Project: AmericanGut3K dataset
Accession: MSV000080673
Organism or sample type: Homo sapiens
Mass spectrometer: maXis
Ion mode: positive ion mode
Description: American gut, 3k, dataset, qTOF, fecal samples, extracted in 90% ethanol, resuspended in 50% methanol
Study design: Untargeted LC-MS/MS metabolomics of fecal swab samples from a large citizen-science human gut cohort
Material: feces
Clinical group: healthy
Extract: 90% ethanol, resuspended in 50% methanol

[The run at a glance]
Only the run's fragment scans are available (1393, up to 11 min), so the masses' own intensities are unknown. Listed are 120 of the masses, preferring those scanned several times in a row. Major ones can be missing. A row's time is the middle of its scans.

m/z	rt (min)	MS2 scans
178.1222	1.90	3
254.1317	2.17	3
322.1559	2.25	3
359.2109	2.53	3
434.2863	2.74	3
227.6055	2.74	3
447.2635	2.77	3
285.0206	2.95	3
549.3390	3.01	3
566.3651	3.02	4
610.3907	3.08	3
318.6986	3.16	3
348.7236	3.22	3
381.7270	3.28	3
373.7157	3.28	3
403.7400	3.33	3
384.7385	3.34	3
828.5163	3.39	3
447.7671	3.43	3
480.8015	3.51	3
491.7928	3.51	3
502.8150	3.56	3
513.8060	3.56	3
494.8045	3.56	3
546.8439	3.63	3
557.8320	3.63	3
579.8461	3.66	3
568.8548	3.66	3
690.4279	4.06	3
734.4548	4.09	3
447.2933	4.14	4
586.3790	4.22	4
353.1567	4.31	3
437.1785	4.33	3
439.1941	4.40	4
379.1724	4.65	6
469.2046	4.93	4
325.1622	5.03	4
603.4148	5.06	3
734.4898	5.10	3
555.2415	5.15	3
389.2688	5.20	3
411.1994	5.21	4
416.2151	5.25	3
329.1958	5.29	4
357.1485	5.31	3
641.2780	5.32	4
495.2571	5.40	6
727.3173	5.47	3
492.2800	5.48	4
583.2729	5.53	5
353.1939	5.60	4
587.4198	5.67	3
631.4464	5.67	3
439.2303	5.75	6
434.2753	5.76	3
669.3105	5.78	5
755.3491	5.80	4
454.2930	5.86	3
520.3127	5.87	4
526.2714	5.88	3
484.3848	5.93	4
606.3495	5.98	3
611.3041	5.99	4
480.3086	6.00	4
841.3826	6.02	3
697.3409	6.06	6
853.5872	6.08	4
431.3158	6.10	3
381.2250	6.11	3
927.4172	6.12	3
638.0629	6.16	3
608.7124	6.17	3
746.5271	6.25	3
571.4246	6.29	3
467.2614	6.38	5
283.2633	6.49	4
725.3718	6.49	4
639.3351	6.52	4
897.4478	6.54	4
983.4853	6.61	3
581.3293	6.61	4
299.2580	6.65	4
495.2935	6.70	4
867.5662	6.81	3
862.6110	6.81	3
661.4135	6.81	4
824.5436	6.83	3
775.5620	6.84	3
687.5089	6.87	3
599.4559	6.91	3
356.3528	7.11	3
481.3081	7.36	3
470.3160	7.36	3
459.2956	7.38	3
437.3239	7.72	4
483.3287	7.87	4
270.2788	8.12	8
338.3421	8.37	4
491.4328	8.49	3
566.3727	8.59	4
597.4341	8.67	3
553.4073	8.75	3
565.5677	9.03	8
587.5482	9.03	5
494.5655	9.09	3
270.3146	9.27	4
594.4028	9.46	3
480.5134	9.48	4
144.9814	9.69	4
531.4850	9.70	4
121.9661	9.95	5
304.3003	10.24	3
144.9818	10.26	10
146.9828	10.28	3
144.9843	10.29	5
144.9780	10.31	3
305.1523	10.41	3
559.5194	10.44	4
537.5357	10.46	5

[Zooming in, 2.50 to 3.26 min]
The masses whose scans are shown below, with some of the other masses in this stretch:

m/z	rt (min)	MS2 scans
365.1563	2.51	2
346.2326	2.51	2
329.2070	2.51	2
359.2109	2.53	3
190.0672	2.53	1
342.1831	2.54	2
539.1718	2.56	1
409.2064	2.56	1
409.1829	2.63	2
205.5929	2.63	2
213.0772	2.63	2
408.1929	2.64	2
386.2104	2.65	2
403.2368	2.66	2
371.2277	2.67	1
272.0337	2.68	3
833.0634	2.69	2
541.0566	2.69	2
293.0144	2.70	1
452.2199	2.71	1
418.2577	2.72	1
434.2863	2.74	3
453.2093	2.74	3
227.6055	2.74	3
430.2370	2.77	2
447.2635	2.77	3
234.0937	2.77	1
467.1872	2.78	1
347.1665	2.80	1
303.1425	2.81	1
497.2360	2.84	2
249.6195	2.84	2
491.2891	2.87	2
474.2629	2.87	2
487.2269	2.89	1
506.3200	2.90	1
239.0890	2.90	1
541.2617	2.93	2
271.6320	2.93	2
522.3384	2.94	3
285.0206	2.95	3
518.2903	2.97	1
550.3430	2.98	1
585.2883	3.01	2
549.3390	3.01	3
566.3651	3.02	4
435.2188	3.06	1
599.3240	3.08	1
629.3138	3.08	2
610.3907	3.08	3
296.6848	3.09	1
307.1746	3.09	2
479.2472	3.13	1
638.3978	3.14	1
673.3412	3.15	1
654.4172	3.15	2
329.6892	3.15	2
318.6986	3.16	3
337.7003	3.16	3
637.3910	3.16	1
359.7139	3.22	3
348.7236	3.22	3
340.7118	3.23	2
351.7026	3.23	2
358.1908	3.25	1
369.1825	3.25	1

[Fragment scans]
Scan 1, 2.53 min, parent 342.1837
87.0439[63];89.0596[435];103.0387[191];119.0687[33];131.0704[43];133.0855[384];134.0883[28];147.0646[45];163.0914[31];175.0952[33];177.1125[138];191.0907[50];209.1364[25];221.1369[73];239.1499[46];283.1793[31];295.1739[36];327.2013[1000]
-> Probably not a sample metabolite as such: magnesium adduct ion, MgC18H28N3S+. Estimated probability 0.64.

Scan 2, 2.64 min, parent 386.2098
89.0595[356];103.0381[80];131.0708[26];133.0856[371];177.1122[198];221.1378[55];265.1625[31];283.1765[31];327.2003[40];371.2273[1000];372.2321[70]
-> By mass alone: 103.0381 C4H7O3+, 89.0595 C4H9O2+. Often a marker: 89.0595 (polyethylene glycol unit); isomers are possible. Formula: undetermined. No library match.

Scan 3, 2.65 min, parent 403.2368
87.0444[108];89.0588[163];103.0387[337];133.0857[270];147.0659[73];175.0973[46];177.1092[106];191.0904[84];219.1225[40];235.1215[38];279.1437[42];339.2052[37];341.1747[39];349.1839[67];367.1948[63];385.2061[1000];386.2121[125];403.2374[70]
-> Probably not a sample metabolite as such: magnesium adduct ion, MgC14H36N4O6Na+. Estimated probability 0.73.

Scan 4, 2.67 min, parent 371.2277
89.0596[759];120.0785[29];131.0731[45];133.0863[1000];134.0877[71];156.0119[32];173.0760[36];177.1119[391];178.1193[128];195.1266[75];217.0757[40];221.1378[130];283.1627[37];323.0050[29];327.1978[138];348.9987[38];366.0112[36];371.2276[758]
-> Assigned ions: 221.1378 C10H21O5+, 177.1119 C8H17O4+, 133.0863 C6H13O3+, 89.0596 C4H9O2+. [M+H]+ of C16H34O9, probably Octaethylene glycol, OCCOCCOCCOCCOCCOCCOCCOCCO. Estimated probability 0.87.
Ranked candidates for C16H34O9 [M+H]+:
  0.87 Octaethylene glycol, OCCOCCOCCOCCOCCOCCOCCOCCO
  0.13 none of these

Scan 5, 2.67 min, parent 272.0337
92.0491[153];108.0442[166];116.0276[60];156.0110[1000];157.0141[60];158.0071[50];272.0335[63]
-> Tentatively sulfamethizole, Cc1nnc(NS(=O)(=O)c2ccc(N)cc2)s1 (C9H10N4O2S2, [M+H]+). What was isolated is the M+1 isotope of that ion. Estimated probability 0.60.

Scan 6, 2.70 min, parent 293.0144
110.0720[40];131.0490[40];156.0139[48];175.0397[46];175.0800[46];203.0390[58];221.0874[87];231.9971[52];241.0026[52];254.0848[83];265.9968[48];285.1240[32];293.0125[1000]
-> Best ion formula, uncertain: C9H10N4NaO2S2+. Another ion of the same compound would help confirm this.

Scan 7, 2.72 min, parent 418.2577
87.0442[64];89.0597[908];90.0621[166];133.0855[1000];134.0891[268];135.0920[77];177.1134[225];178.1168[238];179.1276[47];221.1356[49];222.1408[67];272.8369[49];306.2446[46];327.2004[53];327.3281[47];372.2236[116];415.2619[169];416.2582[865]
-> By mass alone: 89.0597 C4H9O2+, 87.0442 C4H7O2+. Often a marker: 89.0597 (polyethylene glycol unit); isomers are possible. Formula: undetermined. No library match.

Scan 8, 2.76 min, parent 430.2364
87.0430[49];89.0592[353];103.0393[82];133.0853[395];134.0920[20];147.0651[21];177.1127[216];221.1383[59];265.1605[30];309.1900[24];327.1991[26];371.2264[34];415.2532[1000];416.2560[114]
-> By mass alone: 103.0393 C4H7O3+, 89.0592 C4H9O2+. Often a marker: 89.0592 (polyethylene glycol unit); isomers are possible. Formula: undetermined. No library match.

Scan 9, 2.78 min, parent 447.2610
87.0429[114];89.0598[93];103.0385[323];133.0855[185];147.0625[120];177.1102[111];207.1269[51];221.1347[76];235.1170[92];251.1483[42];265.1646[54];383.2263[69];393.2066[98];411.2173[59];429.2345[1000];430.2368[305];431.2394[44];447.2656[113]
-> By mass alone: 103.0385 C4H7O3+, 89.0598 C4H9O2+, 87.0429 C4H7O2+. Formula: undetermined. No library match.

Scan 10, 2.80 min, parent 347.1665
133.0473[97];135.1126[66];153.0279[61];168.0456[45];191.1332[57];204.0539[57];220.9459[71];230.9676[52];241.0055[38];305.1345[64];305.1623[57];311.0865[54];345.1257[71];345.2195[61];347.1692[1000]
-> Best ion formula, uncertain: C14H28NaO8+. Another ion of the same compound would help confirm this.

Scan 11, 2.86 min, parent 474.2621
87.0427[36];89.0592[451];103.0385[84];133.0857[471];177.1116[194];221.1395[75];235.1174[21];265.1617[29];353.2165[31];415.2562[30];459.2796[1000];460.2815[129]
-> By mass alone: 103.0385 C4H7O3+, 89.0592 C4H9O2+. Often a marker: 89.0592 (polyethylene glycol unit); isomers are possible. Formula: undetermined. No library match.

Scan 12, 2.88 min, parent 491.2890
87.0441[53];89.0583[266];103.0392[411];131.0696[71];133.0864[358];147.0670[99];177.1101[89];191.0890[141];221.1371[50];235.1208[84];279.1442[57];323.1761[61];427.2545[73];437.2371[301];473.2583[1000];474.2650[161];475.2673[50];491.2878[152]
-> Best ion formula, uncertain: C28H44O5P+. The call may need more than this one scan.

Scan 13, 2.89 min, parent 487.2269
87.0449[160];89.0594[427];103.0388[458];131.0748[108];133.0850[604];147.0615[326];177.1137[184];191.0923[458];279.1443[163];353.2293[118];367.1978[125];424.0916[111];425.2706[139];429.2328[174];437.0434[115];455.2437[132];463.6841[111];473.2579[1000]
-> By mass alone: 103.0388 C4H7O3+, 89.0594 C4H9O2+. Often a marker: 89.0594 (polyethylene glycol unit); isomers are possible. Formula: undetermined. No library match.

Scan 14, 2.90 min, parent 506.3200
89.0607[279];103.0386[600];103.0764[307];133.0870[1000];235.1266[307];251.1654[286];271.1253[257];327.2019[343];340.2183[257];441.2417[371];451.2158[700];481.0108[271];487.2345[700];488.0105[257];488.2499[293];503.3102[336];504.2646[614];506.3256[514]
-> By mass alone: 103.0386 C4H7O3+. Formula: undetermined. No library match.

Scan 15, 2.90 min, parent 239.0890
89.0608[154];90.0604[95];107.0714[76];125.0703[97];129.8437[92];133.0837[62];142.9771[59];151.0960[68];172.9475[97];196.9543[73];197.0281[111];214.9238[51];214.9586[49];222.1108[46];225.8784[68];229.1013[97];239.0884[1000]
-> Ion formula C10H16NaO5+; adduct and structure open. Another ion of the same compound would help confirm this.

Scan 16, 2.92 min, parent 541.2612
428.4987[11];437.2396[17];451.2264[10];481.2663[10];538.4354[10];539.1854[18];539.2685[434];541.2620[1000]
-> Best ion formula, uncertain: C22H46KO12+. A better scan would help confirm this.

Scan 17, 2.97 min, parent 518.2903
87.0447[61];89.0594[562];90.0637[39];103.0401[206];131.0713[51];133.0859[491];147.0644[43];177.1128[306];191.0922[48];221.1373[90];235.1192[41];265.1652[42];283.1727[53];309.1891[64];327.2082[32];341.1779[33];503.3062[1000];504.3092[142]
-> By mass alone: 133.0859 C6H13O3+, 89.0594 C4H9O2+, 87.0447 C4H7O2+. Often a marker: 133.0859 (polyethylene glycol unit), 89.0594 (polyethylene glycol unit); isomers are possible. Formula: undetermined. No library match.

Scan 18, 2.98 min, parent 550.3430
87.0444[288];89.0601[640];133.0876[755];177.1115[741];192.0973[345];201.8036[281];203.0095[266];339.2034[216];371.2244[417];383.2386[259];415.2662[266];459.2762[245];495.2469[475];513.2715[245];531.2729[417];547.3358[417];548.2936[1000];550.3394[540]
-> Ion formula C23H52NO13+; adduct and structure open. A better scan would help confirm this.

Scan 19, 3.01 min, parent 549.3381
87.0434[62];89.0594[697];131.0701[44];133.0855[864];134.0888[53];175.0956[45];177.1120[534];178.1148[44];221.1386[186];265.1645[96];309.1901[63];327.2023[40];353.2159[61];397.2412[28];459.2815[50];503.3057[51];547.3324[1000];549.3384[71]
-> By mass alone: 89.0594 C4H9O2+, 87.0434 C4H7O2+. Often a marker: 89.0594 (polyethylene glycol unit); isomers are possible. Formula: undetermined. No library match.

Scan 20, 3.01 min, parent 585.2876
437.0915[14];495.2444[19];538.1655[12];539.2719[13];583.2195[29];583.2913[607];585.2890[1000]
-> Best ion formula, uncertain: C24H50KO13+. A better scan would help confirm this.

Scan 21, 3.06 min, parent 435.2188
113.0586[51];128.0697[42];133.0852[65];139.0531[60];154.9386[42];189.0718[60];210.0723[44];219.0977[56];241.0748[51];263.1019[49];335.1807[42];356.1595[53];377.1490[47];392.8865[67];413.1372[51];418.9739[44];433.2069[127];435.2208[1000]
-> Best ion formula, uncertain: C18H36NaO10+. Another ion of the same compound would help confirm this.

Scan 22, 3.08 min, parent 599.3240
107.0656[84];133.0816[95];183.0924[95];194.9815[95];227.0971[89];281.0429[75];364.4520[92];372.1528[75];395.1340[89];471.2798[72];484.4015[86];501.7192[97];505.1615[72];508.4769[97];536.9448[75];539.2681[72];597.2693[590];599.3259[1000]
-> Best ion formula, uncertain: C25H52NaO14+. Another ion of the same compound would help confirm this.

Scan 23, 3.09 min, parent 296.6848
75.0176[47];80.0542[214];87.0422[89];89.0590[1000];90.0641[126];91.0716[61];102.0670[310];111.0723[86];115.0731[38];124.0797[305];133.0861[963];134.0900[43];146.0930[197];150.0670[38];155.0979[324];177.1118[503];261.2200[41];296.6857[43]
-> By mass alone: 89.0590 C4H9O2+. Often a marker: 89.0590 (polyethylene glycol unit); isomers are possible. Formula: undetermined. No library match.

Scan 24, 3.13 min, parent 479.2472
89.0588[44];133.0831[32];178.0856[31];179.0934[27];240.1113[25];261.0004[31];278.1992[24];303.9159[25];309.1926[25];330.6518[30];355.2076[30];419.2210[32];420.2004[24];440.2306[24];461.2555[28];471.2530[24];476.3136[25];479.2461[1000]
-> Best ion formula, uncertain: C20H40NaO11+. Another ion of the same compound would help confirm this.

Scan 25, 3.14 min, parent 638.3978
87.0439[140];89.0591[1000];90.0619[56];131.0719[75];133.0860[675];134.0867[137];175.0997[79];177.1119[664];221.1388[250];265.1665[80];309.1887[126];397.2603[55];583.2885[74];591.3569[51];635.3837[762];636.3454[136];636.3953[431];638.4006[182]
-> Fragment formulas: 221.1388 C10H21O5+, 177.1119 C8H17O4+, 133.0860 C6H13O3+, 89.0591 C4H9O2+. C27H60NO15+; most likely C27H56O15 as [M+NH4]+. No structure assigned. Estimated probability 0.86. Class: Organooxygen compounds.
Ranked candidates for C27H56O15 [M+NH4]+:
  0.06 OCCOCCOCCOCCOCCOCCOCCOCCOCCOCCOCCOCCOCCOCO (in silico)
  0.05 OCCOCCOCCOCCOCCOCCOCCOCCOCCOCCOCCOCCOCC(O)CO (in silico)
  0.89 none of these

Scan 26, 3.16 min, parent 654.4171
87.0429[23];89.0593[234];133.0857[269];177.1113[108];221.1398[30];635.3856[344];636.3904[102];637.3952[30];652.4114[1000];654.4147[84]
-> Tentatively HO-PEG14-OH, OCCOCCOCCOCCOCCOCCOCCOCCOCCOCCOCCOCCOCCOCCO (C28H58O15, [M+NH4]+). What was isolated is the M+2 isotope of that ion. Estimated probability 0.69.

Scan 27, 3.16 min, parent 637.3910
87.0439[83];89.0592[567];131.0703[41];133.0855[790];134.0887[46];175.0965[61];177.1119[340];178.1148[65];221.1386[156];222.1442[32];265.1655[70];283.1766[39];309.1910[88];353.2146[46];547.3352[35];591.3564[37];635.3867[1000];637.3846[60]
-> Tentatively HO-PEG14-OH, OCCOCCOCCOCCOCCOCCOCCOCCOCCOCCOCCOCCOCCOCCO (C28H58O15, [M+H]+). What was isolated is the M+2 isotope of that ion. Estimated probability 0.54.

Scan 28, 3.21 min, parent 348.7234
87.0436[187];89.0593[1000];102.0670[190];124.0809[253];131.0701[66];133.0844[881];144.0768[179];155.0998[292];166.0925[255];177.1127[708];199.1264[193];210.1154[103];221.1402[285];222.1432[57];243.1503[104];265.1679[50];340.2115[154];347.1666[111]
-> By mass alone: 89.0593 C4H9O2+, 87.0436 C4H7O2+. Often a marker: 89.0593 (polyethylene glycol unit); isomers are possible. Formula: undetermined. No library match.

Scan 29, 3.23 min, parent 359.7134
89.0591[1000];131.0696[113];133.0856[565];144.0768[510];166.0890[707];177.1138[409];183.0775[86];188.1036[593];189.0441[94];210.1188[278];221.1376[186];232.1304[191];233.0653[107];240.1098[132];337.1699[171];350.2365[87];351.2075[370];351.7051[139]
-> By mass alone: 89.0591 C4H9O2+. Often a marker: 89.0591 (polyethylene glycol unit); isomers are possible. Formula: undetermined. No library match.

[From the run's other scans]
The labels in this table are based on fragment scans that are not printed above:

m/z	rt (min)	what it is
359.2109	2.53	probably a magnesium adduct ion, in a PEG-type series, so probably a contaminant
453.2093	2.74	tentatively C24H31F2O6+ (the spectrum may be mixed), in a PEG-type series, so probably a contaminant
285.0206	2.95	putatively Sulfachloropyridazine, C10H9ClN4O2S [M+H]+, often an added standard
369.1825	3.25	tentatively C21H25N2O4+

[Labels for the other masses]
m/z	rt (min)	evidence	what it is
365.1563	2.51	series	probably an ethoxylated polymer, in a series 44.026 Da apart in neutral mass
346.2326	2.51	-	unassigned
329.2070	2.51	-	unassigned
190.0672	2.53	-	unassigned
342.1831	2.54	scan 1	probably a magnesium adduct ion, in a PEG-type series, so probably a contaminant
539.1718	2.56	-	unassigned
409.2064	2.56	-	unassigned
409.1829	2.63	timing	probably [M+K]+ of the molecule that gives 371.2277 (likely Octaethylene glycol), usually a lab contaminant
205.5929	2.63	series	probably an ethoxylated polymer, in a series 44.026 Da apart in neutral mass
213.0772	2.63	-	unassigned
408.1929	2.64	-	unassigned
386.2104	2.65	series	probably an ethoxylated polymer, in a series 44.026 Da apart in neutral mass
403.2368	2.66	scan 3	probably a magnesium adduct ion, in a PEG-type series, so probably a contaminant
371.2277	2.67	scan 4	likely Octaethylene glycol, C16H34O9 [M+H]+, usually a lab contaminant
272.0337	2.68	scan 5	perhaps an isotope peak of C9H11N4O2S2+
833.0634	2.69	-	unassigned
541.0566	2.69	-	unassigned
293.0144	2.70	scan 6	tentatively C9H10N4NaO2S2+
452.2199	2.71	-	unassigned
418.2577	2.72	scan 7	unassigned
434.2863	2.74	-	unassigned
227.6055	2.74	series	probably an ethoxylated polymer, in a series 44.026 Da apart in neutral mass
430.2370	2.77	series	probably an ethoxylated polymer, in a series 44.026 Da apart in neutral mass
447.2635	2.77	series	probably an ethoxylated polymer, in a series 44.026 Da apart in neutral mass
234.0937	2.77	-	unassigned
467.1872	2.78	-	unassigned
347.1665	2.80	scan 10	tentatively C14H28NaO8+
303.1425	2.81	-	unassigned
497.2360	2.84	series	probably an ethoxylated polymer, in a series 44.026 Da apart in neutral mass
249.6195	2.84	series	probably an ethoxylated polymer, in a series 44.026 Da apart in neutral mass
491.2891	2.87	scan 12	tentatively C28H44O5P+, in a PEG-type series, so probably a contaminant
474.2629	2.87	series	probably an ethoxylated polymer, in a series 44.026 Da apart in neutral mass
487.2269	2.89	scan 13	unassigned
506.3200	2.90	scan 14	unassigned
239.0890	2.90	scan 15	probably C10H16NaO5+
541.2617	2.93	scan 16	tentatively C22H46KO12+, in a PEG-type series, so probably a contaminant
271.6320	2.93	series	probably an ethoxylated polymer, in a series 44.026 Da apart in neutral mass
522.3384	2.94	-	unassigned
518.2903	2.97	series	probably an ethoxylated polymer, in a series 44.026 Da apart in neutral mass
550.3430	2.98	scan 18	probably C23H52NO13+
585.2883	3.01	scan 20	tentatively C24H50KO13+, in a PEG-type series, so probably a contaminant
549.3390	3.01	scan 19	unassigned
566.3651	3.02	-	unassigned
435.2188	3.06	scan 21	tentatively C18H36NaO10+
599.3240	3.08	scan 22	tentatively C25H52NaO14+
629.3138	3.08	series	probably an ethoxylated polymer, in a series 44.026 Da apart in neutral mass
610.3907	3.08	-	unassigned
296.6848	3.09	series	probably an ethoxylated polymer, in a series 44.026 Da apart in neutral mass
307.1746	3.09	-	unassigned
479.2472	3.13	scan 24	tentatively C20H40NaO11+
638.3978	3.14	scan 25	probably C27H56O15 [M+NH4]+
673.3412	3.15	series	probably an ethoxylated polymer, in a series 44.026 Da apart in neutral mass
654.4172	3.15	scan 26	perhaps an isotope peak of C28H62NO15+
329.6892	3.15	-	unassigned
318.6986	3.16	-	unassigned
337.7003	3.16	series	probably an ethoxylated polymer, in a series 44.026 Da apart in neutral mass
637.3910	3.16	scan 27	perhaps an isotope peak of C28H59O15+
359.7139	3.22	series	probably an ethoxylated polymer, in a series 44.026 Da apart in neutral mass
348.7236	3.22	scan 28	unassigned
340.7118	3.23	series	probably an ethoxylated polymer, in a series 44.026 Da apart in neutral mass
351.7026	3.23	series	probably an ethoxylated polymer, in a series 44.026 Da apart in neutral mass
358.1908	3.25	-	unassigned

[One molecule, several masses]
- At 2.67 min, 2 masses probably come from one molecule, likely Octaethylene glycol (C16H34O9), usually a lab contaminant: 371.2277 [M+H]+ and 409.1829 [M+K]+.